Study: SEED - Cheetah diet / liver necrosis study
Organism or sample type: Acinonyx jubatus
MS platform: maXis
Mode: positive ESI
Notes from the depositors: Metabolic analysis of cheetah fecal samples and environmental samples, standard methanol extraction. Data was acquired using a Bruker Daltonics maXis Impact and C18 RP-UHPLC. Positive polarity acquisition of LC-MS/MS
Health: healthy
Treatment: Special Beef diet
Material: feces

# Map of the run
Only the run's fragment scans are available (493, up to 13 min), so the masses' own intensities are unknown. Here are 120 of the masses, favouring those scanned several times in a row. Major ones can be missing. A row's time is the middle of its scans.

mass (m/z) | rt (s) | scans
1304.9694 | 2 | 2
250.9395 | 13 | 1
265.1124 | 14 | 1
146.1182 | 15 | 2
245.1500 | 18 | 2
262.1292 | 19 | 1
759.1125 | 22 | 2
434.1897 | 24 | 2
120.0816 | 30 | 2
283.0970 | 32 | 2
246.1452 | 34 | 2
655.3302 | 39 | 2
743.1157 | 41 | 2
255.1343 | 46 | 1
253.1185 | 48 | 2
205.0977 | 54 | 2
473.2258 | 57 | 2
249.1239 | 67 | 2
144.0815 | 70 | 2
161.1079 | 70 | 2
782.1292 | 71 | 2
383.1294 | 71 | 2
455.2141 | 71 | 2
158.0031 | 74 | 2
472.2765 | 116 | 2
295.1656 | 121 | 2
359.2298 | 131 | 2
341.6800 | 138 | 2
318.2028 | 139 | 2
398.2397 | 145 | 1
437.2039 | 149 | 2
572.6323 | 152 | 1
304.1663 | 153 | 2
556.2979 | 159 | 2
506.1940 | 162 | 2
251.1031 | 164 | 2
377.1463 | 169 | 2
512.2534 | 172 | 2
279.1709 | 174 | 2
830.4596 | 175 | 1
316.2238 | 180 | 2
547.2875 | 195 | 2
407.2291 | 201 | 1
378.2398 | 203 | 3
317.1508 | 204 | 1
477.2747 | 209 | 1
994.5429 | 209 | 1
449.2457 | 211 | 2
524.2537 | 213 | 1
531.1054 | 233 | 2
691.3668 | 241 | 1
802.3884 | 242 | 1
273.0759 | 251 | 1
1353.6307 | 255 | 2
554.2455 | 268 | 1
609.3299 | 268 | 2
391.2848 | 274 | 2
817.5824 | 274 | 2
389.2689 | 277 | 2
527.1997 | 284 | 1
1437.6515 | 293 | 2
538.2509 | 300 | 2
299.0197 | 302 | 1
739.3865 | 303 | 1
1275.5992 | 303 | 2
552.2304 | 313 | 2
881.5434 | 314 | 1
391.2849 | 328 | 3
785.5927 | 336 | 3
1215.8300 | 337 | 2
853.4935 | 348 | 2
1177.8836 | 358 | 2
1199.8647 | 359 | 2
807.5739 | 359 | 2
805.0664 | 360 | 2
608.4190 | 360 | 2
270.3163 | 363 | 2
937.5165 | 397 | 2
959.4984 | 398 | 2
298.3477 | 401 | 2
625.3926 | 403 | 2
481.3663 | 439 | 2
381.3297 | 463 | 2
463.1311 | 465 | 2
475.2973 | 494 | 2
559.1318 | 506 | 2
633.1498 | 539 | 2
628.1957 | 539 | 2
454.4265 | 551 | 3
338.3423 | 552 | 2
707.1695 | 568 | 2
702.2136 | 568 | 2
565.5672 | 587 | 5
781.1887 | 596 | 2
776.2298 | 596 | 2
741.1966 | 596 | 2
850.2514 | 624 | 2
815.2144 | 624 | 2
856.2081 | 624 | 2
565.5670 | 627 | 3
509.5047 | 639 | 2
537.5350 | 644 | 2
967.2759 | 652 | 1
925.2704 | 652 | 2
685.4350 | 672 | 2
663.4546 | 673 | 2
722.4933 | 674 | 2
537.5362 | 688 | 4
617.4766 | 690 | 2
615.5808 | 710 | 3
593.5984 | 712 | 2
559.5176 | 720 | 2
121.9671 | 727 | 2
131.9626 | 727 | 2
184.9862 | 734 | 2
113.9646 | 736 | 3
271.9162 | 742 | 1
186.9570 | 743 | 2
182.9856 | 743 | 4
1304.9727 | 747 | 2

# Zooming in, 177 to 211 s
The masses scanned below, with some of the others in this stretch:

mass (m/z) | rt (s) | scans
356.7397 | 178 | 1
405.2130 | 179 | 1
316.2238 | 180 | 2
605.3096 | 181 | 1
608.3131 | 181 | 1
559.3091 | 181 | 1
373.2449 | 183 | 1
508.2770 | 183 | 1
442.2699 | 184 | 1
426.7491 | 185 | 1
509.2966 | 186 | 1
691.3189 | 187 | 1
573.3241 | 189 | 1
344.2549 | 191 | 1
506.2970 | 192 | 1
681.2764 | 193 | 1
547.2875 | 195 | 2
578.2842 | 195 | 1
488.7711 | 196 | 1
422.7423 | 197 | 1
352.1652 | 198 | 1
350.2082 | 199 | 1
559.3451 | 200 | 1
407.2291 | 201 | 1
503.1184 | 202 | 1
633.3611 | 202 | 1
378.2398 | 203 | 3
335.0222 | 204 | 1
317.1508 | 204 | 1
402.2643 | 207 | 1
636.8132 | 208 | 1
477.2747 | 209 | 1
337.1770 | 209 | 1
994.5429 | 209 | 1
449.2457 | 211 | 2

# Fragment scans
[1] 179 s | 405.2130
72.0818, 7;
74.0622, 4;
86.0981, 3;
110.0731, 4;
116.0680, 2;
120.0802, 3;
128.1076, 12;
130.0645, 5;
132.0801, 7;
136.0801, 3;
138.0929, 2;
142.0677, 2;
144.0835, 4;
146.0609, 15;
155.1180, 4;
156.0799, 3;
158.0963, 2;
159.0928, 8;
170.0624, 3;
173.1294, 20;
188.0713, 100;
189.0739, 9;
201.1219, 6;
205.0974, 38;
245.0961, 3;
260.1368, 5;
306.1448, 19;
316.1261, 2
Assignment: Likely CC(C)C(N)C(=O)NC(C(=O)NC(Cc1c[nH]c2ccccc12)C(=O)O)C(C)O or a close isomer (C20H28N4O5, [M+H]+). Class: Polypeptides.

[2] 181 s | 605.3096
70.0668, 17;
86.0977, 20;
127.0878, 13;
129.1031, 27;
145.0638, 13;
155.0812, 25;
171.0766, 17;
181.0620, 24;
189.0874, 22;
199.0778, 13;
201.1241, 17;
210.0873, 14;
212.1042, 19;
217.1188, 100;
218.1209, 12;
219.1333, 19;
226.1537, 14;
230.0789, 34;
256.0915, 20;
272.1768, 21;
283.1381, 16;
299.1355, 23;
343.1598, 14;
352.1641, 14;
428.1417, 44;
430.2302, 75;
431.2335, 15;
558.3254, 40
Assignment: Fragments with one fitting formula: 127.0878 C6H11N2O+, 86.0977 C5H12N+. Often a marker: 86.0977 (leucine or isoleucine immonium); isomers are possible.

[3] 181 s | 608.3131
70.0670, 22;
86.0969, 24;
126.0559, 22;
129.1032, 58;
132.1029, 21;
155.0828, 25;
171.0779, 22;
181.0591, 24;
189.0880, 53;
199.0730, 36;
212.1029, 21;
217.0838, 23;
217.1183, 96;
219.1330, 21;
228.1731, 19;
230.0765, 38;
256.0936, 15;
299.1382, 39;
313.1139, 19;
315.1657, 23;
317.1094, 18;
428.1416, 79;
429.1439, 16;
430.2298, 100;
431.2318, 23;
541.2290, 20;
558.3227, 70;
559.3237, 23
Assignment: Fragments with one fitting formula: 132.1029 C6H14NO2+, 129.1032 C6H13N2O+, 126.0559 C6H8NO2+, 86.0969 C5H12N+. Often a marker: 86.0969 (leucine or isoleucine immonium); isomers are possible.

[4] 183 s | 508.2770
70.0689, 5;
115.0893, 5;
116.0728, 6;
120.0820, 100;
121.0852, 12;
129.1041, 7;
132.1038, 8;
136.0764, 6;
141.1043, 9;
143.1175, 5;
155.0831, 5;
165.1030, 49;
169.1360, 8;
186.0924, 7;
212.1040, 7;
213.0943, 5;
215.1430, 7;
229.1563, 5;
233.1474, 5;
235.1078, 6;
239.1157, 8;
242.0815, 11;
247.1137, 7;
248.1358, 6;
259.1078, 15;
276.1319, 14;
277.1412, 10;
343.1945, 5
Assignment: C24H38N5O7+; most likely C24H37N5O7 as [M+H]+. No structure assigned.

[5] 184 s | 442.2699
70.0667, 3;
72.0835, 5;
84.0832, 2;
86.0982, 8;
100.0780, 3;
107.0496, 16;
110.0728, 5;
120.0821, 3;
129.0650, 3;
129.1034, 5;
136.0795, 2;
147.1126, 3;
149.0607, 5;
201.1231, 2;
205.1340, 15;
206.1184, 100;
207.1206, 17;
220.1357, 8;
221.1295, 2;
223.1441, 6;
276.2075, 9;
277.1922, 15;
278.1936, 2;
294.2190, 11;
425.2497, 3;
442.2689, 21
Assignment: C25H36N3O4+; most likely C25H35N3O4 as [M+H]+. No structure assigned.
Ranked candidates for C25H35N3O4 [M+H]+: NCCCCN(CCCNC(=O)CCc1ccc(O)cc1)C(=O)CCc1ccc(O)cc1 (in silico), p=0.11; O=C(CCc1ccc(O)cc1)NCCCCNCCCNC(=O)CCc1ccc(O)cc1 (in silico), p=0.05; none of these, p=0.84

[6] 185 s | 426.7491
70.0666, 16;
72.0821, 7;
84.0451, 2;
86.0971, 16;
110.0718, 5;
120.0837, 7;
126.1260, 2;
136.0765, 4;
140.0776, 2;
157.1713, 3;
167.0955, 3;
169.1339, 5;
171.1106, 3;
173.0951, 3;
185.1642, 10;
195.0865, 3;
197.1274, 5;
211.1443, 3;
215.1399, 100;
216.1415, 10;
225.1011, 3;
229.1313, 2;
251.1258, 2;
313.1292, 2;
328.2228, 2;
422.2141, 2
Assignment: Fragments with one fitting formula: 86.0971 C5H12N+, 72.0821 C4H10N+. Often a marker: 86.0971 (leucine or isoleucine immonium); isomers are possible.

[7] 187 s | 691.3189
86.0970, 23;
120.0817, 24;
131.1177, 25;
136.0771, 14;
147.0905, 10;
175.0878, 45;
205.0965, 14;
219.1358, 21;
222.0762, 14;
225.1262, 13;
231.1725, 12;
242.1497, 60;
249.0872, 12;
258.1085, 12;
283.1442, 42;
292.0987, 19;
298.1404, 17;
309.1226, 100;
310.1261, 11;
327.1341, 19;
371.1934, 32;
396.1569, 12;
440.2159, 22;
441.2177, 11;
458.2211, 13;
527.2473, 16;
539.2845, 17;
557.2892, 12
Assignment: Best ion formula, uncertain: C33H47N4O12+. A better scan would help confirm this.

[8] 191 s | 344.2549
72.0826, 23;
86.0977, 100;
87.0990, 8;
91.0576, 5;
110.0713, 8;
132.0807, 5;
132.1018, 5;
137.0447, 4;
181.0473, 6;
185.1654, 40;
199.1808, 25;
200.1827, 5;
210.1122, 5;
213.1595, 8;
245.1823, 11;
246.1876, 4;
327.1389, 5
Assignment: C17H34N3O4+; most likely C17H33N3O4 as [M+H]+. No structure assigned.
Ranked candidates for C17H33N3O4 [M+H]+: Val-Ile-Ile, CCC(C)C(NC(=O)C(NC(=O)C(N)C(C)C)C(C)CC)C(=O)O, p=0.06; Val-Ile-Leu, CCC(C)C(NC(=O)C(N)C(C)C)C(=O)NC(CC(C)C)C(=O)O, p=0.04; Val-Leu-Ile, CCC(C)C(NC(=O)C(CC(C)C)NC(=O)C(N)C(C)C)C(=O)O, p=0.03; none of these, p=0.87

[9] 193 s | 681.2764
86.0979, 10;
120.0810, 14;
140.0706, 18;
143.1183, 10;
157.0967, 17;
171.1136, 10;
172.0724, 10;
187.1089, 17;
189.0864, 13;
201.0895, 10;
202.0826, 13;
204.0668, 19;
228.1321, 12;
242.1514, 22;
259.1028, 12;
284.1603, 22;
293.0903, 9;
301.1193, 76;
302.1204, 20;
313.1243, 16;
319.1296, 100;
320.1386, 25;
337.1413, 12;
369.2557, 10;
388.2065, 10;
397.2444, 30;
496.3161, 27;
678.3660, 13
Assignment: Fragments with one fitting formula: 120.0810 C8H10N+, 86.0979 C5H12N+.

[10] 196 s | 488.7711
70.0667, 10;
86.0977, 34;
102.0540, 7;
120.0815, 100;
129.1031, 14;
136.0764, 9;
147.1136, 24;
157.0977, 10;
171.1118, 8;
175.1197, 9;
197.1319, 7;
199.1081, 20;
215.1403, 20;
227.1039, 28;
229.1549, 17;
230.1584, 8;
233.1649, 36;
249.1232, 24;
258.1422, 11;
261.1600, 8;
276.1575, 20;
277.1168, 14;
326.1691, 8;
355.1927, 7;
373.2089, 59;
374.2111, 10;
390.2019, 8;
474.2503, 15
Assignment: Fragments with one fitting formula: 147.1136 C6H15N2O2+, 120.0815 C8H10N+, 86.0977 C5H12N+. Often a marker: 120.0815 (phenylalanine immonium), 86.0977 (leucine or isoleucine immonium); isomers are possible.

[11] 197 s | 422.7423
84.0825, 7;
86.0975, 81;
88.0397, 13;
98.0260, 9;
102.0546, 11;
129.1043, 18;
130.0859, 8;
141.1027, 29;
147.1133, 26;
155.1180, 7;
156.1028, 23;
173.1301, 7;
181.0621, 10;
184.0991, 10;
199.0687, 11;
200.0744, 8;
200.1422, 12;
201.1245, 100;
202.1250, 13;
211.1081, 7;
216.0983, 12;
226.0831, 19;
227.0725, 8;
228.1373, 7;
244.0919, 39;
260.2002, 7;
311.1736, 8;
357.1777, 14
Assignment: Fragments with one fitting formula: 147.1133 C6H15N2O2+, 102.0546 C4H8NO2+, 88.0397 C3H6NO2+, 86.0975 C5H12N+. Often a marker: 86.0975 (leucine or isoleucine immonium); isomers are possible.

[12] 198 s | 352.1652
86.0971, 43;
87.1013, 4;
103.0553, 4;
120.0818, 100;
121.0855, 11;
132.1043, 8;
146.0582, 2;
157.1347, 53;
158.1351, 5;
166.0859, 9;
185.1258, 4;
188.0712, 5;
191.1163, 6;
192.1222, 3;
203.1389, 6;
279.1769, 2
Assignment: Peaks explained: 188.0712 C11H10NO2+, 120.0818 C8H10N+, 86.0971 C5H12N+. [M+H]+ of C20H21N3O3; a weak lead is H-phe-trp-oh, NC(Cc1ccccc1)C(=O)NC(Cc1c[nH]c2ccccc12)C(=O)O or something close to it.
Ranked candidates for C20H21N3O3 [M+H]+: H-phe-trp-oh, NC(Cc1ccccc1)C(=O)NC(Cc1c[nH]c2ccccc12)C(=O)O, p=0.42; none of these, p=0.58

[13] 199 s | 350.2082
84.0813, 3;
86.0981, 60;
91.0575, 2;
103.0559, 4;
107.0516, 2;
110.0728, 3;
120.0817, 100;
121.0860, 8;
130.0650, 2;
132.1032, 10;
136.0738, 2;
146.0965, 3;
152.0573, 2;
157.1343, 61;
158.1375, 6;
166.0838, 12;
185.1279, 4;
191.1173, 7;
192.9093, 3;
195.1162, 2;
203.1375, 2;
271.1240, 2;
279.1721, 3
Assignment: [M+H]+ of C18H27N3O4; a weak lead is Ala-Leu-Phe, CC(C)CC(NC(=O)C(C)N)C(=O)NC(Cc1ccccc1)C(=O)O or something close to it.
Ranked candidates for C18H27N3O4 [M+H]+: Ala-Leu-Phe, CC(C)CC(NC(=O)C(C)N)C(=O)NC(Cc1ccccc1)C(=O)O, p=0.40; Ala-Ile-Phe, CCC(C)C(NC(=O)C(C)N)C(=O)NC(Cc1ccccc1)C(=O)O, p=0.04; Ala-Phe-Leu, CC(C)CC(NC(=O)C(Cc1ccccc1)NC(=O)C(C)N)C(=O)O, p=0.03; none of these, p=0.53

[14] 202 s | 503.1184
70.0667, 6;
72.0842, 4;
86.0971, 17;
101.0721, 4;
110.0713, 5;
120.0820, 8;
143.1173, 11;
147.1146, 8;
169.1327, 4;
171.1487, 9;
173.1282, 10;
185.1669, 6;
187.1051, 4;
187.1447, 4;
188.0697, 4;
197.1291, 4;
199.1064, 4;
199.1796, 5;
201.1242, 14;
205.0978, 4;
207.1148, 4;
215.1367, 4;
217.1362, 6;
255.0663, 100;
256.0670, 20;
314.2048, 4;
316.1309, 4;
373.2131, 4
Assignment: Fragments with one fitting formula: 120.0820 C8H10N+, 110.0713 C5H8N3+, 86.0971 C5H12N+. Often a marker: 86.0971 (leucine or isoleucine immonium); isomers are possible.

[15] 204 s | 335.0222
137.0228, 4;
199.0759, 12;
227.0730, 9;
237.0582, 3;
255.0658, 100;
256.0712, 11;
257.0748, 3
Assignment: C15H11O7S+; most likely C15H10O7S as [M+H]+. No structure assigned. A better scan would help confirm this.
Ranked candidates for C15H10O7S [M+H]+: Daidzein 4'-sulfate, O=c1c(-c2ccc(OS(=O)(=O)O)cc2)coc2cc(O)ccc12, p=0.17; [3-(4-hydroxyphenyl)-4-oxochromen-7-yl] hydrogen sulfate, O=c1c(-c2ccc(O)cc2)coc2cc(OS(=O)(=O)O)ccc12, p=0.06; none of these, p=0.77

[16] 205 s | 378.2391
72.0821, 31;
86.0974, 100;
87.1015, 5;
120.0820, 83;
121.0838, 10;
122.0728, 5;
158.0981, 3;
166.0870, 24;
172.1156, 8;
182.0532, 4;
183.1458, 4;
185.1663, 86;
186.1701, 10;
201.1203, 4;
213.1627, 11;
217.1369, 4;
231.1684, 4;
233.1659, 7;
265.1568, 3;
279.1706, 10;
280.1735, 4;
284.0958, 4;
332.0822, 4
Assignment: Peaks explained: 185.1663 C10H21N2O+, 120.0820 C8H10N+, 86.0974 C5H12N+. C20H32N3O4+; most likely C20H31N3O4 as [M+H]+. No structure assigned. Class: Polypeptides.
Ranked candidates for C20H31N3O4 [M+H]+: Val-Leu-Phe, CC(C)CC(NC(=O)C(N)C(C)C)C(=O)NC(Cc1ccccc1)C(=O)O, p=0.19; Val-Ile-Phe, CCC(C)C(NC(=O)C(N)C(C)C)C(=O)NC(Cc1ccccc1)C(=O)O, p=0.08; none of these, p=0.73

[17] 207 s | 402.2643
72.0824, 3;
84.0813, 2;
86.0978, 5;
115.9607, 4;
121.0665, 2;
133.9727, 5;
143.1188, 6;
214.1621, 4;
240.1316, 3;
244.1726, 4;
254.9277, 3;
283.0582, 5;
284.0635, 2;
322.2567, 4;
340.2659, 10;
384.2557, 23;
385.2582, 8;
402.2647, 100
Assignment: Best ion formula, uncertain: C24H36NO4+.

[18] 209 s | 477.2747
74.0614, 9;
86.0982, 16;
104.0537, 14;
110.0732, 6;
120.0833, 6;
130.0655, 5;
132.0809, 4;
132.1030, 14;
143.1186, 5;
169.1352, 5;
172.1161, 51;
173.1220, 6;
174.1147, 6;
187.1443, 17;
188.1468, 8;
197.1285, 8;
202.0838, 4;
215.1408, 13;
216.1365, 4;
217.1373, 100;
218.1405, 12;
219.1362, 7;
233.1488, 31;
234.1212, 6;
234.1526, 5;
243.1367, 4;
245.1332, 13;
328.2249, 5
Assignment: Fragment formulas: 217.1373 C10H21N2OS+, 187.1443 C9H19N2O2+, 172.1161 C9H18NS+, 104.0537 C4H10NS+. [M+H]+ of C21H40N4O6S; a weak lead is CCC(C)C(NC(=O)C(N)CCSC)C(=O)NC(C(=O)NC(CC(C)C)C(=O)O)C(C)O or something close to it.

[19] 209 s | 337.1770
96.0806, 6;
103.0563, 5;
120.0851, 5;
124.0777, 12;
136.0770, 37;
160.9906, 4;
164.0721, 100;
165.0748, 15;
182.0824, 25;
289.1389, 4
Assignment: Fragments: 182.0824 C9H12NO3+, 164.0721 C9H10NO2+, 136.0770 C8H10NO+, 96.0806 C6H10N+. Best ion formula, uncertain: C17H25N2O5+.

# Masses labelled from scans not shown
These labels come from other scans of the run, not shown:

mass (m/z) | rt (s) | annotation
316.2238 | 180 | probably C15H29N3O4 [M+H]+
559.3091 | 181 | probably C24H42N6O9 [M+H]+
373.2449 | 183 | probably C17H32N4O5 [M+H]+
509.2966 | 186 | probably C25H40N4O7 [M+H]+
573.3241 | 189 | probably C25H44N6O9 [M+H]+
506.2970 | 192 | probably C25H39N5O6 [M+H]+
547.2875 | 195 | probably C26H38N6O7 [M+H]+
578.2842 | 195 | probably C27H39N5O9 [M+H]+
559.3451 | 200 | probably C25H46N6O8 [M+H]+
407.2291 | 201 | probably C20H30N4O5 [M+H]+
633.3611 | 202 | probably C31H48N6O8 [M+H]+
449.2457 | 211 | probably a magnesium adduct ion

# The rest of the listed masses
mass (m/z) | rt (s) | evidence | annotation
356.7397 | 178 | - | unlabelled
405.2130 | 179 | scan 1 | likely CC(C)C(N)C(=O)NC(C(=O)NC(Cc1c[nH]c2ccccc12)C(=O)O)C(C)O or an isomer, C20H28N4O5 [M+H]+
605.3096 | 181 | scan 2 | unlabelled
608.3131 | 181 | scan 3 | unlabelled
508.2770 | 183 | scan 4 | probably C24H37N5O7 [M+H]+
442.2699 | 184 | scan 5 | probably C25H35N3O4 [M+H]+
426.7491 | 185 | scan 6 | unlabelled
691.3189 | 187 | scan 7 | tentatively C33H47N4O12+
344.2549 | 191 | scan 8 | probably C17H33N3O4 [M+H]+
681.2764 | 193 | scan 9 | unlabelled
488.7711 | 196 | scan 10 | unlabelled
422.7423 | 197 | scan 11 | unlabelled
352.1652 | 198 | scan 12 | tentatively H-phe-trp-oh or an isomer, C20H21N3O3 [M+H]+
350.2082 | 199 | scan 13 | tentatively Ala-Leu-Phe or an isomer, C18H27N3O4 [M+H]+
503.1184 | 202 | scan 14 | unlabelled
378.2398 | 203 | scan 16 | probably C20H31N3O4 [M+H]+
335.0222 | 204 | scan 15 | probably C15H10O7S [M+H]+
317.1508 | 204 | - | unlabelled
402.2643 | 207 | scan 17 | tentatively C24H36NO4+
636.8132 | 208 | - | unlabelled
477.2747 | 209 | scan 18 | tentatively CCC(C)C(NC(=O)C(N)CCSC)C(=O)NC(C(=O)NC(CC(C)C)C(=O)O)C(C)O or an isomer, C21H40N4O6S [M+H]+
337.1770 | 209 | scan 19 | tentatively C17H25N2O5+
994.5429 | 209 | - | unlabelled